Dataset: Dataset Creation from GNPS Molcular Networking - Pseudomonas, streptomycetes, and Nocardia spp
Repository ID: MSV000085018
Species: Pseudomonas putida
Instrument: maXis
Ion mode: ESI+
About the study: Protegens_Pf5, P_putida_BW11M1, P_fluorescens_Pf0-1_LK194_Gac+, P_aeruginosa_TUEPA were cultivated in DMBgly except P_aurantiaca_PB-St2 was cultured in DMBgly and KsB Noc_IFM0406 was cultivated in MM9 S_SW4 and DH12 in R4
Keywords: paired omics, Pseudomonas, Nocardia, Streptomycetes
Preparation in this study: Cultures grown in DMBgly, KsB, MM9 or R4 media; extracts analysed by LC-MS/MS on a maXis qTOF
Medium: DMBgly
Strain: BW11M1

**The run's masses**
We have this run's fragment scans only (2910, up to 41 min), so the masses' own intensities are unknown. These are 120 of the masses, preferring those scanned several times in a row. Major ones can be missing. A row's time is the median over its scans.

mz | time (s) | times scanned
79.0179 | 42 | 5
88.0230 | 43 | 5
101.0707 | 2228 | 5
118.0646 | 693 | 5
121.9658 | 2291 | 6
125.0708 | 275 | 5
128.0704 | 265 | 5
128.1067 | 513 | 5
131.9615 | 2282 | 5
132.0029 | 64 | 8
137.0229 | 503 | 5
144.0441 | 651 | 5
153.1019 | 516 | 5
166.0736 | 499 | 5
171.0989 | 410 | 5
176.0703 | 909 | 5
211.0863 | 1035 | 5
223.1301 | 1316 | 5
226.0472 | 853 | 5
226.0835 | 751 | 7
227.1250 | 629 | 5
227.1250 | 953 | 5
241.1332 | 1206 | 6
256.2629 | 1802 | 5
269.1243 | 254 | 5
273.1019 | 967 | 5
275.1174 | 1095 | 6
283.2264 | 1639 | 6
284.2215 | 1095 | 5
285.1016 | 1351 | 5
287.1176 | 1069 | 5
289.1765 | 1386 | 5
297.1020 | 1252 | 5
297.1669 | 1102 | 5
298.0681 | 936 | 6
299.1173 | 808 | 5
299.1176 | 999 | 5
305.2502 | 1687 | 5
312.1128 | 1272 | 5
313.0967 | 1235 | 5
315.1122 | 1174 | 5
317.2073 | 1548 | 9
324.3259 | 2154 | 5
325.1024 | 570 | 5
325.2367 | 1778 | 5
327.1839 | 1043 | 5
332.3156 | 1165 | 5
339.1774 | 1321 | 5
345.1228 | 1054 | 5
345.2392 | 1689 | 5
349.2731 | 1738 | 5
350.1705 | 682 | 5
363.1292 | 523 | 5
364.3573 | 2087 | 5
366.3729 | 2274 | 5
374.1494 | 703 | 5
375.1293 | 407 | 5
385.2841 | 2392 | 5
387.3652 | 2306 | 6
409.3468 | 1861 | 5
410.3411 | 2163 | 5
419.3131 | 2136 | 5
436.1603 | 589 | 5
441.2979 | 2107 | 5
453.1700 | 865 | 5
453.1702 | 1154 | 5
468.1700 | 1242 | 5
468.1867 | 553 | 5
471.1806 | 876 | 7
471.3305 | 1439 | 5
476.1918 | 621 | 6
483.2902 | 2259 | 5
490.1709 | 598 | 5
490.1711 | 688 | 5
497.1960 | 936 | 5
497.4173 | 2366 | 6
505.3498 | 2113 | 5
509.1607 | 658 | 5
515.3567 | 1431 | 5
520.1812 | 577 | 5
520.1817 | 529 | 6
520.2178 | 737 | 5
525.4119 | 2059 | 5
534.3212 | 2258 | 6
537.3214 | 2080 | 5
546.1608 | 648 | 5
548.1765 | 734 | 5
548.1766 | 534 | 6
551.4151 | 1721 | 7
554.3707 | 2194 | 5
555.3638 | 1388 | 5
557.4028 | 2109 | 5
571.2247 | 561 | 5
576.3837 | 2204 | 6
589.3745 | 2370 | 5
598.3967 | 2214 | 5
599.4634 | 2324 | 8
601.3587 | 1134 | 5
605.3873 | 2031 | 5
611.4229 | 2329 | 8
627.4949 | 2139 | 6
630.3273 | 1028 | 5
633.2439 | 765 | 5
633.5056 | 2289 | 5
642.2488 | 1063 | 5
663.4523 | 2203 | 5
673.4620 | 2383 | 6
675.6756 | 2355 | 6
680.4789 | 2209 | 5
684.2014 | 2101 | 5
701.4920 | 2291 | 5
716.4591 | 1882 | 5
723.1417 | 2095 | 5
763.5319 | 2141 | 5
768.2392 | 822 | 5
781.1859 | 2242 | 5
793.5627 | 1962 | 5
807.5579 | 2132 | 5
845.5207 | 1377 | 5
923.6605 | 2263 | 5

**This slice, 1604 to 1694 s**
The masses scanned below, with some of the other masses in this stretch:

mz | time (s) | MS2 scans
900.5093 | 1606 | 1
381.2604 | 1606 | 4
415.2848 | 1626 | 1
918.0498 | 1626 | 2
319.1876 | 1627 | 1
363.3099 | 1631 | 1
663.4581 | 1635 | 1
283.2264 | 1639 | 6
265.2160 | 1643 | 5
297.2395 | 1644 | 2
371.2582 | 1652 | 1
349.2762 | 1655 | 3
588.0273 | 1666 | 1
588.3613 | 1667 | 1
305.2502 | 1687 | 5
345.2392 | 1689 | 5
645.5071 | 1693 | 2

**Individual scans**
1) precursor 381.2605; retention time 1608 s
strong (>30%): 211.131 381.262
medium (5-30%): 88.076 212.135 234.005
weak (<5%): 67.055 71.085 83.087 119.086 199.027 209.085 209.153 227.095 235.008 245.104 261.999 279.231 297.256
Best ion formula, uncertain: C20H38NaO5+. A better scan would help confirm this. Estimated probability 0.69.
Peak formulas, by exact mass:
67.055 = C5H7+
211.131 = C10H20NaO3+
279.231 = C16H32NaO2+
381.262 = C20H38NaO5+ (precursor)

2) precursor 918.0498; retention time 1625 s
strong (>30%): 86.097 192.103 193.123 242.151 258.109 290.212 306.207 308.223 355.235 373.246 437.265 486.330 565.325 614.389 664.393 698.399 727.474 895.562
Low-mass fragments fit 86.097 C5H12N+.

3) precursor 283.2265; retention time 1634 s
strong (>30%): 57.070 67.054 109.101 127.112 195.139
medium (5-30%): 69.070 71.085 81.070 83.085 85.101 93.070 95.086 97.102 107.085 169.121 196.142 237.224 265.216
The ion is C17H31O3+. Estimated probability 0.99.
Chance of each structure for C17H30O3 [M+H]+:
pseudopyronine B, CCCCCCCC1=CC(=O)C(O)(CCCCCC)O1, p=0.12
other, p=0.88
Peak formulas, by exact mass:
57.070 = C4H9+
67.054 = C5H7+
69.070 = C5H9+
71.085 = C5H11+
81.070 = C6H9+
83.085 = C6H11+
85.101 = C6H13+
93.070 = C7H9+
95.086 = C7H11+
97.102 = C7H13+
107.085 = C8H11+
109.101 = C8H13+
127.112 = C8H15O+
195.139 = C12H19O2+ (loss of C5H12O)
265.216 = C17H29O2+ (loss of H2O)

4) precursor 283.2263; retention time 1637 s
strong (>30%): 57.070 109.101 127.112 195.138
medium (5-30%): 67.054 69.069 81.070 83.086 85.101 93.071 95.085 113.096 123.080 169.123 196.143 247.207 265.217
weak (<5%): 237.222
The ion is C17H31O3+. Estimated probability 0.99.
Peak formulas, by exact mass:
57.070 = C4H9+
67.054 = C5H7+
69.069 = C5H9+
81.070 = C6H9+
83.086 = C6H11+
85.101 = C6H13+
93.071 = C7H9+
95.085 = C7H11+
109.101 = C8H13+
113.096 = C7H13O+
123.080 = C8H11O+
127.112 = C8H15O+
169.123 = C10H17O2+
195.138 = C12H19O2+ (loss of C5H12O)
237.222 = C16H29O+ (loss of CH2O2)
265.217 = C17H29O2+ (loss of H2O)

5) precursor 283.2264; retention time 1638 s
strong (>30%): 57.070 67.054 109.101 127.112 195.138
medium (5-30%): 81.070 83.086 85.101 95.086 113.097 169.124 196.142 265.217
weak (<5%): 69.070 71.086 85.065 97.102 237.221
The ion is C17H31O3+. Estimated probability 0.99.
Peak formulas, by exact mass:
57.070 = C4H9+
67.054 = C5H7+
69.070 = C5H9+
71.086 = C5H11+
81.070 = C6H9+
83.086 = C6H11+
85.065 = C5H9O+
85.101 = C6H13+
95.086 = C7H11+
97.102 = C7H13+
109.101 = C8H13+
113.097 = C7H13O+
127.112 = C8H15O+
169.124 = C10H17O2+
195.138 = C12H19O2+ (loss of C5H12O)
237.221 = C16H29O+ (loss of CH2O2)
265.217 = C17H29O2+ (loss of H2O)

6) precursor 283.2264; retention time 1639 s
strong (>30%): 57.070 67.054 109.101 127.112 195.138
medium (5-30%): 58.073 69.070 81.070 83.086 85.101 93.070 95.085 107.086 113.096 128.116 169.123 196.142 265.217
The ion is C17H31O3+. Estimated probability 0.99.
Peak formulas, by exact mass:
57.070 = C4H9+
67.054 = C5H7+
69.070 = C5H9+
81.070 = C6H9+
83.086 = C6H11+
85.101 = C6H13+
93.070 = C7H9+
95.085 = C7H11+
107.086 = C8H11+
109.101 = C8H13+
113.096 = C7H13O+
127.112 = C8H15O+
169.123 = C10H17O2+
195.138 = C12H19O2+ (loss of C5H12O)
265.217 = C17H29O2+ (loss of H2O)

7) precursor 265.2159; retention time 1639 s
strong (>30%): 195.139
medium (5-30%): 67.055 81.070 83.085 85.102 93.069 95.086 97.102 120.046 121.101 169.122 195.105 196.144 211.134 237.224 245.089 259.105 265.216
The ion is C17H29O2+. Estimated probability 0.94.
Peak formulas, by exact mass:
67.055 = C5H7+
81.070 = C6H9+
83.085 = C6H11+
85.102 = C6H13+
95.086 = C7H11+
97.102 = C7H13+
121.101 = C9H13+
169.122 = C10H17O2+ (loss of C7H12)
195.139 = C12H19O2+ (loss of C5H10)
265.216 = C17H29O2+ (precursor)

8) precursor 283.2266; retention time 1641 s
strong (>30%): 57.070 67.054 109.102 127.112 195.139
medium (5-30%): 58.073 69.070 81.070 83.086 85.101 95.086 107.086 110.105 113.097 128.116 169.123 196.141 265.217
The ion is C17H31O3+. Estimated probability 0.99.
Peak formulas, by exact mass:
57.070 = C4H9+
67.054 = C5H7+
69.070 = C5H9+
81.070 = C6H9+
83.086 = C6H11+
85.101 = C6H13+
95.086 = C7H11+
107.086 = C8H11+
109.102 = C8H13+
113.097 = C7H13O+
127.112 = C8H15O+
169.123 = C10H17O2+
195.139 = C12H19O2+ (loss of C5H12O)
265.217 = C17H29O2+ (loss of H2O)

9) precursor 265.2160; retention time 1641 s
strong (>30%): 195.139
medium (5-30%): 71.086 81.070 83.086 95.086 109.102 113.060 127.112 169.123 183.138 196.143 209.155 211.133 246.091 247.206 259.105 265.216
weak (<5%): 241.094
The ion is C17H29O2+. Estimated probability 0.94.
Peak formulas, by exact mass:
71.086 = C5H11+
81.070 = C6H9+
83.086 = C6H11+
95.086 = C7H11+
109.102 = C8H13+
113.060 = C6H9O2+
127.112 = C8H15O+
169.123 = C10H17O2+ (loss of C7H12)
183.138 = C11H19O2+ (loss of C6H10)
195.139 = C12H19O2+ (loss of C5H10)
209.155 = C13H21O2+ (loss of C4H8)
247.206 = C17H27O+ (loss of H2O)
265.216 = C17H29O2+ (precursor)

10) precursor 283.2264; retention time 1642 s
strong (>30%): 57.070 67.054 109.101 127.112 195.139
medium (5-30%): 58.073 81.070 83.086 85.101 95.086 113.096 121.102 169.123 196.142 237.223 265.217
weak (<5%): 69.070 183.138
The ion is C17H31O3+. Estimated probability 0.99.
Peak formulas, by exact mass:
57.070 = C4H9+
67.054 = C5H7+
69.070 = C5H9+
81.070 = C6H9+
83.086 = C6H11+
85.101 = C6H13+
95.086 = C7H11+
109.101 = C8H13+
113.096 = C7H13O+
121.102 = C9H13+
127.112 = C8H15O+
169.123 = C10H17O2+
183.138 = C11H19O2+
195.139 = C12H19O2+ (loss of C5H12O)
265.217 = C17H29O2+ (loss of H2O)

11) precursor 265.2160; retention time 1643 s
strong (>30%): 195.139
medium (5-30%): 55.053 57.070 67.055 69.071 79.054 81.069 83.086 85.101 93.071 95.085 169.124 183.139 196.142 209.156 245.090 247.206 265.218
The ion is C17H29O2+. Estimated probability 0.94.
Peak formulas, by exact mass:
55.053 = C4H7+
57.070 = C4H9+
67.055 = C5H7+
69.071 = C5H9+
79.054 = C6H7+
81.069 = C6H9+
83.086 = C6H11+
85.101 = C6H13+
93.071 = C7H9+
95.085 = C7H11+
183.139 = C11H19O2+ (loss of C6H10)
195.139 = C12H19O2+ (loss of C5H10)
247.206 = C17H27O+ (loss of H2O)
265.218 = C17H29O2+ (precursor)

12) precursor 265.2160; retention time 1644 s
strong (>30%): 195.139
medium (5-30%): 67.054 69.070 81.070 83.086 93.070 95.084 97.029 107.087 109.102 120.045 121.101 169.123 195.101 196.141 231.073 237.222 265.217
The ion is C17H29O2+. Estimated probability 0.94.
Peak formulas, by exact mass:
67.054 = C5H7+
69.070 = C5H9+
81.070 = C6H9+
83.086 = C6H11+
93.070 = C7H9+
97.029 = C5H5O2+
109.102 = C8H13+
121.101 = C9H13+
169.123 = C10H17O2+ (loss of C7H12)
195.139 = C12H19O2+ (loss of C5H10)
237.222 = C16H29O+ (loss of CO)
265.217 = C17H29O2+ (precursor)

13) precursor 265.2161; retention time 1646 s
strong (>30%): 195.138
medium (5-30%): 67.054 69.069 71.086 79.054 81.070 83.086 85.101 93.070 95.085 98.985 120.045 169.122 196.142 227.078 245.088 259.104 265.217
The ion is C17H29O2+. Estimated probability 0.94.
Peak formulas, by exact mass:
67.054 = C5H7+
69.069 = C5H9+
71.086 = C5H11+
79.054 = C6H7+
81.070 = C6H9+
83.086 = C6H11+
85.101 = C6H13+
93.070 = C7H9+
95.085 = C7H11+
169.122 = C10H17O2+ (loss of C7H12)
195.138 = C12H19O2+ (loss of C5H10)
265.217 = C17H29O2+ (precursor)

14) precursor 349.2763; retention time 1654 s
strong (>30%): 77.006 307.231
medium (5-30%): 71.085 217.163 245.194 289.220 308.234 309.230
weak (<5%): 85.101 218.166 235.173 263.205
Best ion formula, uncertain: C19H41O3S+. Estimated probability 0.53.
Peak formulas, by exact mass:
71.085 = C5H11+
77.006 = C2H5OS+
85.101 = C6H13+
217.163 = C12H25OS+
245.194 = C14H29OS+
263.205 = C14H31O2S+ (loss of C5H10O)
289.220 = C16H33O2S+ (loss of C3H8O)
307.231 = C16H35O3S+ (loss of C3H6)

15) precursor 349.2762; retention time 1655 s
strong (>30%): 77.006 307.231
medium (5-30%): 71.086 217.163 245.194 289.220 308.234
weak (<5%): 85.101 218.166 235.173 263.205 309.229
Best ion formula, uncertain: C19H41O3S+. Estimated probability 0.53.
Peak formulas, by exact mass:
71.086 = C5H11+
77.006 = C2H5OS+
85.101 = C6H13+
217.163 = C12H25OS+
245.194 = C14H29OS+
263.205 = C14H31O2S+ (loss of C5H10O)
289.220 = C16H33O2S+ (loss of C3H8O)
307.231 = C16H35O3S+ (loss of C3H6)

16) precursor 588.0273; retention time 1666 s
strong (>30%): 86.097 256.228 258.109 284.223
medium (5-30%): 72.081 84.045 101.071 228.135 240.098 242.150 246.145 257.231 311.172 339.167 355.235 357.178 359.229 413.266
Low-mass fragments fit 101.071 C4H9N2O+, 86.097 C5H12N+, 84.045 C4H6NO+, 72.081 C4H10N+.

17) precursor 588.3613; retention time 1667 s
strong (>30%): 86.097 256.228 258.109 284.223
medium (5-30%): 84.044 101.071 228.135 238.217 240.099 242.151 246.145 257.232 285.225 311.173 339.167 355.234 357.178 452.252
Low-mass fragments fit 101.071 C4H9N2O+, 86.097 C5H12N+, 84.044 C4H6NO+.

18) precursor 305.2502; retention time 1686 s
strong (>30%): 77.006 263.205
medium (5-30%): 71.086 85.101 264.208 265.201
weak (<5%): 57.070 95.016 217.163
Likely formula C17H36O2S ([M+H]+, ion C17H37O2S+). Estimated probability 0.73.
Chance of each structure for C17H36O2S [M+H]+:
CCCCCCCCCCCCS(=O)CCOC(C)C (in silico), p=0.16
other, p=0.84
Peak formulas, by exact mass:
57.070 = C4H9+
71.086 = C5H11+
77.006 = C2H5OS+
85.101 = C6H13+
95.016 = C2H7O2S+
263.205 = C14H31O2S+ (loss of C3H6)

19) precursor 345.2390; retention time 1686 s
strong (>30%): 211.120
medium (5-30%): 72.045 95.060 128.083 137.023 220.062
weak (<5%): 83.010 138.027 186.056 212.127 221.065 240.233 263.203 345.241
Low-mass fragments fit 95.060 C5H7N2+, 72.045 C3H6NO+.

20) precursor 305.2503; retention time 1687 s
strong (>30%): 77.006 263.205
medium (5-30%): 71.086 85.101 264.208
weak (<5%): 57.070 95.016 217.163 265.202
Likely formula C17H36O2S ([M+H]+, ion C17H37O2S+). Estimated probability 0.73.
Chance of each structure for C17H36O2S [M+H]+:
CCCCCCCCCCCCS(=O)CCOC(C)C (in silico), p=0.16
other, p=0.84
Peak formulas, by exact mass:
71.086 = C5H11+
77.006 = C2H5OS+
85.101 = C6H13+
95.016 = C2H7O2S+
217.163 = C12H25OS+ (loss of C5H12O)
263.205 = C14H31O2S+ (loss of C3H6)

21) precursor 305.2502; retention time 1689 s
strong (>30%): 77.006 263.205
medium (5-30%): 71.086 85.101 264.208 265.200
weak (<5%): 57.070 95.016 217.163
Likely formula C17H36O2S ([M+H]+, ion C17H37O2S+). Estimated probability 0.73.
Chance of each structure for C17H36O2S [M+H]+:
CCCCCCCCCCCCS(=O)CCOC(C)C (in silico), p=0.16
other, p=0.84
Peak formulas, by exact mass:
57.070 = C4H9+
71.086 = C5H11+
77.006 = C2H5OS+
85.101 = C6H13+
95.016 = C2H7O2S+
217.163 = C12H25OS+ (loss of C5H12O)
263.205 = C14H31O2S+ (loss of C3H6)

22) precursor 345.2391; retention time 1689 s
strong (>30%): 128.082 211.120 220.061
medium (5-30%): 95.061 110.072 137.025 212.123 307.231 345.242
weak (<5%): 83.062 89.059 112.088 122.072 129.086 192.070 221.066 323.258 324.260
Low-mass fragments fit 128.082 C5H10N3O+, 95.061 C5H7N2+.

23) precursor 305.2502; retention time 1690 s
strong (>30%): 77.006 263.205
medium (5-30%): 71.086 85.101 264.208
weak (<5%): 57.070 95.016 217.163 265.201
Likely formula C17H36O2S ([M+H]+, ion C17H37O2S+). Estimated probability 0.73.
Chance of each structure for C17H36O2S [M+H]+:
CCCCCCCCCCCCS(=O)CCOC(C)C (in silico), p=0.16
other, p=0.84
Peak formulas, by exact mass:
57.070 = C4H9+
71.086 = C5H11+
77.006 = C2H5OS+
85.101 = C6H13+
95.016 = C2H7O2S+
217.163 = C12H25OS+ (loss of C5H12O)
263.205 = C14H31O2S+ (loss of C3H6)

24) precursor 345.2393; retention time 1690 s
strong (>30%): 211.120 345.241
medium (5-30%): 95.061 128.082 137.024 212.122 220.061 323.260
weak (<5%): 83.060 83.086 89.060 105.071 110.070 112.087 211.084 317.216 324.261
Low-mass fragments fit 128.082 C5H10N3O+, 95.061 C5H7N2+.

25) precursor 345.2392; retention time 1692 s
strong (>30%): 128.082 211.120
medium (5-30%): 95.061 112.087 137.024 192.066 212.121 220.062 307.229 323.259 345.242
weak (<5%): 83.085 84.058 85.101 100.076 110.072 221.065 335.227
Low-mass fragments fit 128.082 C5H10N3O+, 112.087 C5H10N3+, 95.061 C5H7N2+.

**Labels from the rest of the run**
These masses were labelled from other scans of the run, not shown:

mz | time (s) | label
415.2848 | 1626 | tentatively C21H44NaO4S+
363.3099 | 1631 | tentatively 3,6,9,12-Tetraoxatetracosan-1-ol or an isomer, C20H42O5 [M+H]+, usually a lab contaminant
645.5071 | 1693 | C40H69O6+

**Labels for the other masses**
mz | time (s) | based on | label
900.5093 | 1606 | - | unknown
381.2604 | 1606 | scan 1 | tentatively C20H38NaO5+
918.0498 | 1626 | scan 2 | unknown
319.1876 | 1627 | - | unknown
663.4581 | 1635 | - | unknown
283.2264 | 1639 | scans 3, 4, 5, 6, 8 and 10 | C17H31O3+
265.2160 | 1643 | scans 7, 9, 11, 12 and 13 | C17H29O2+
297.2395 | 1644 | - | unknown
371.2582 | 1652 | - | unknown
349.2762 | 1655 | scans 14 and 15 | tentatively C19H41O3S+
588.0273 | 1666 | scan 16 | unknown
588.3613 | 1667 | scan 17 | unknown
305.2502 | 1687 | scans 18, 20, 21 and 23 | probably C17H36O2S [M+H]+
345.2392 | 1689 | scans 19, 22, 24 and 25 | unknown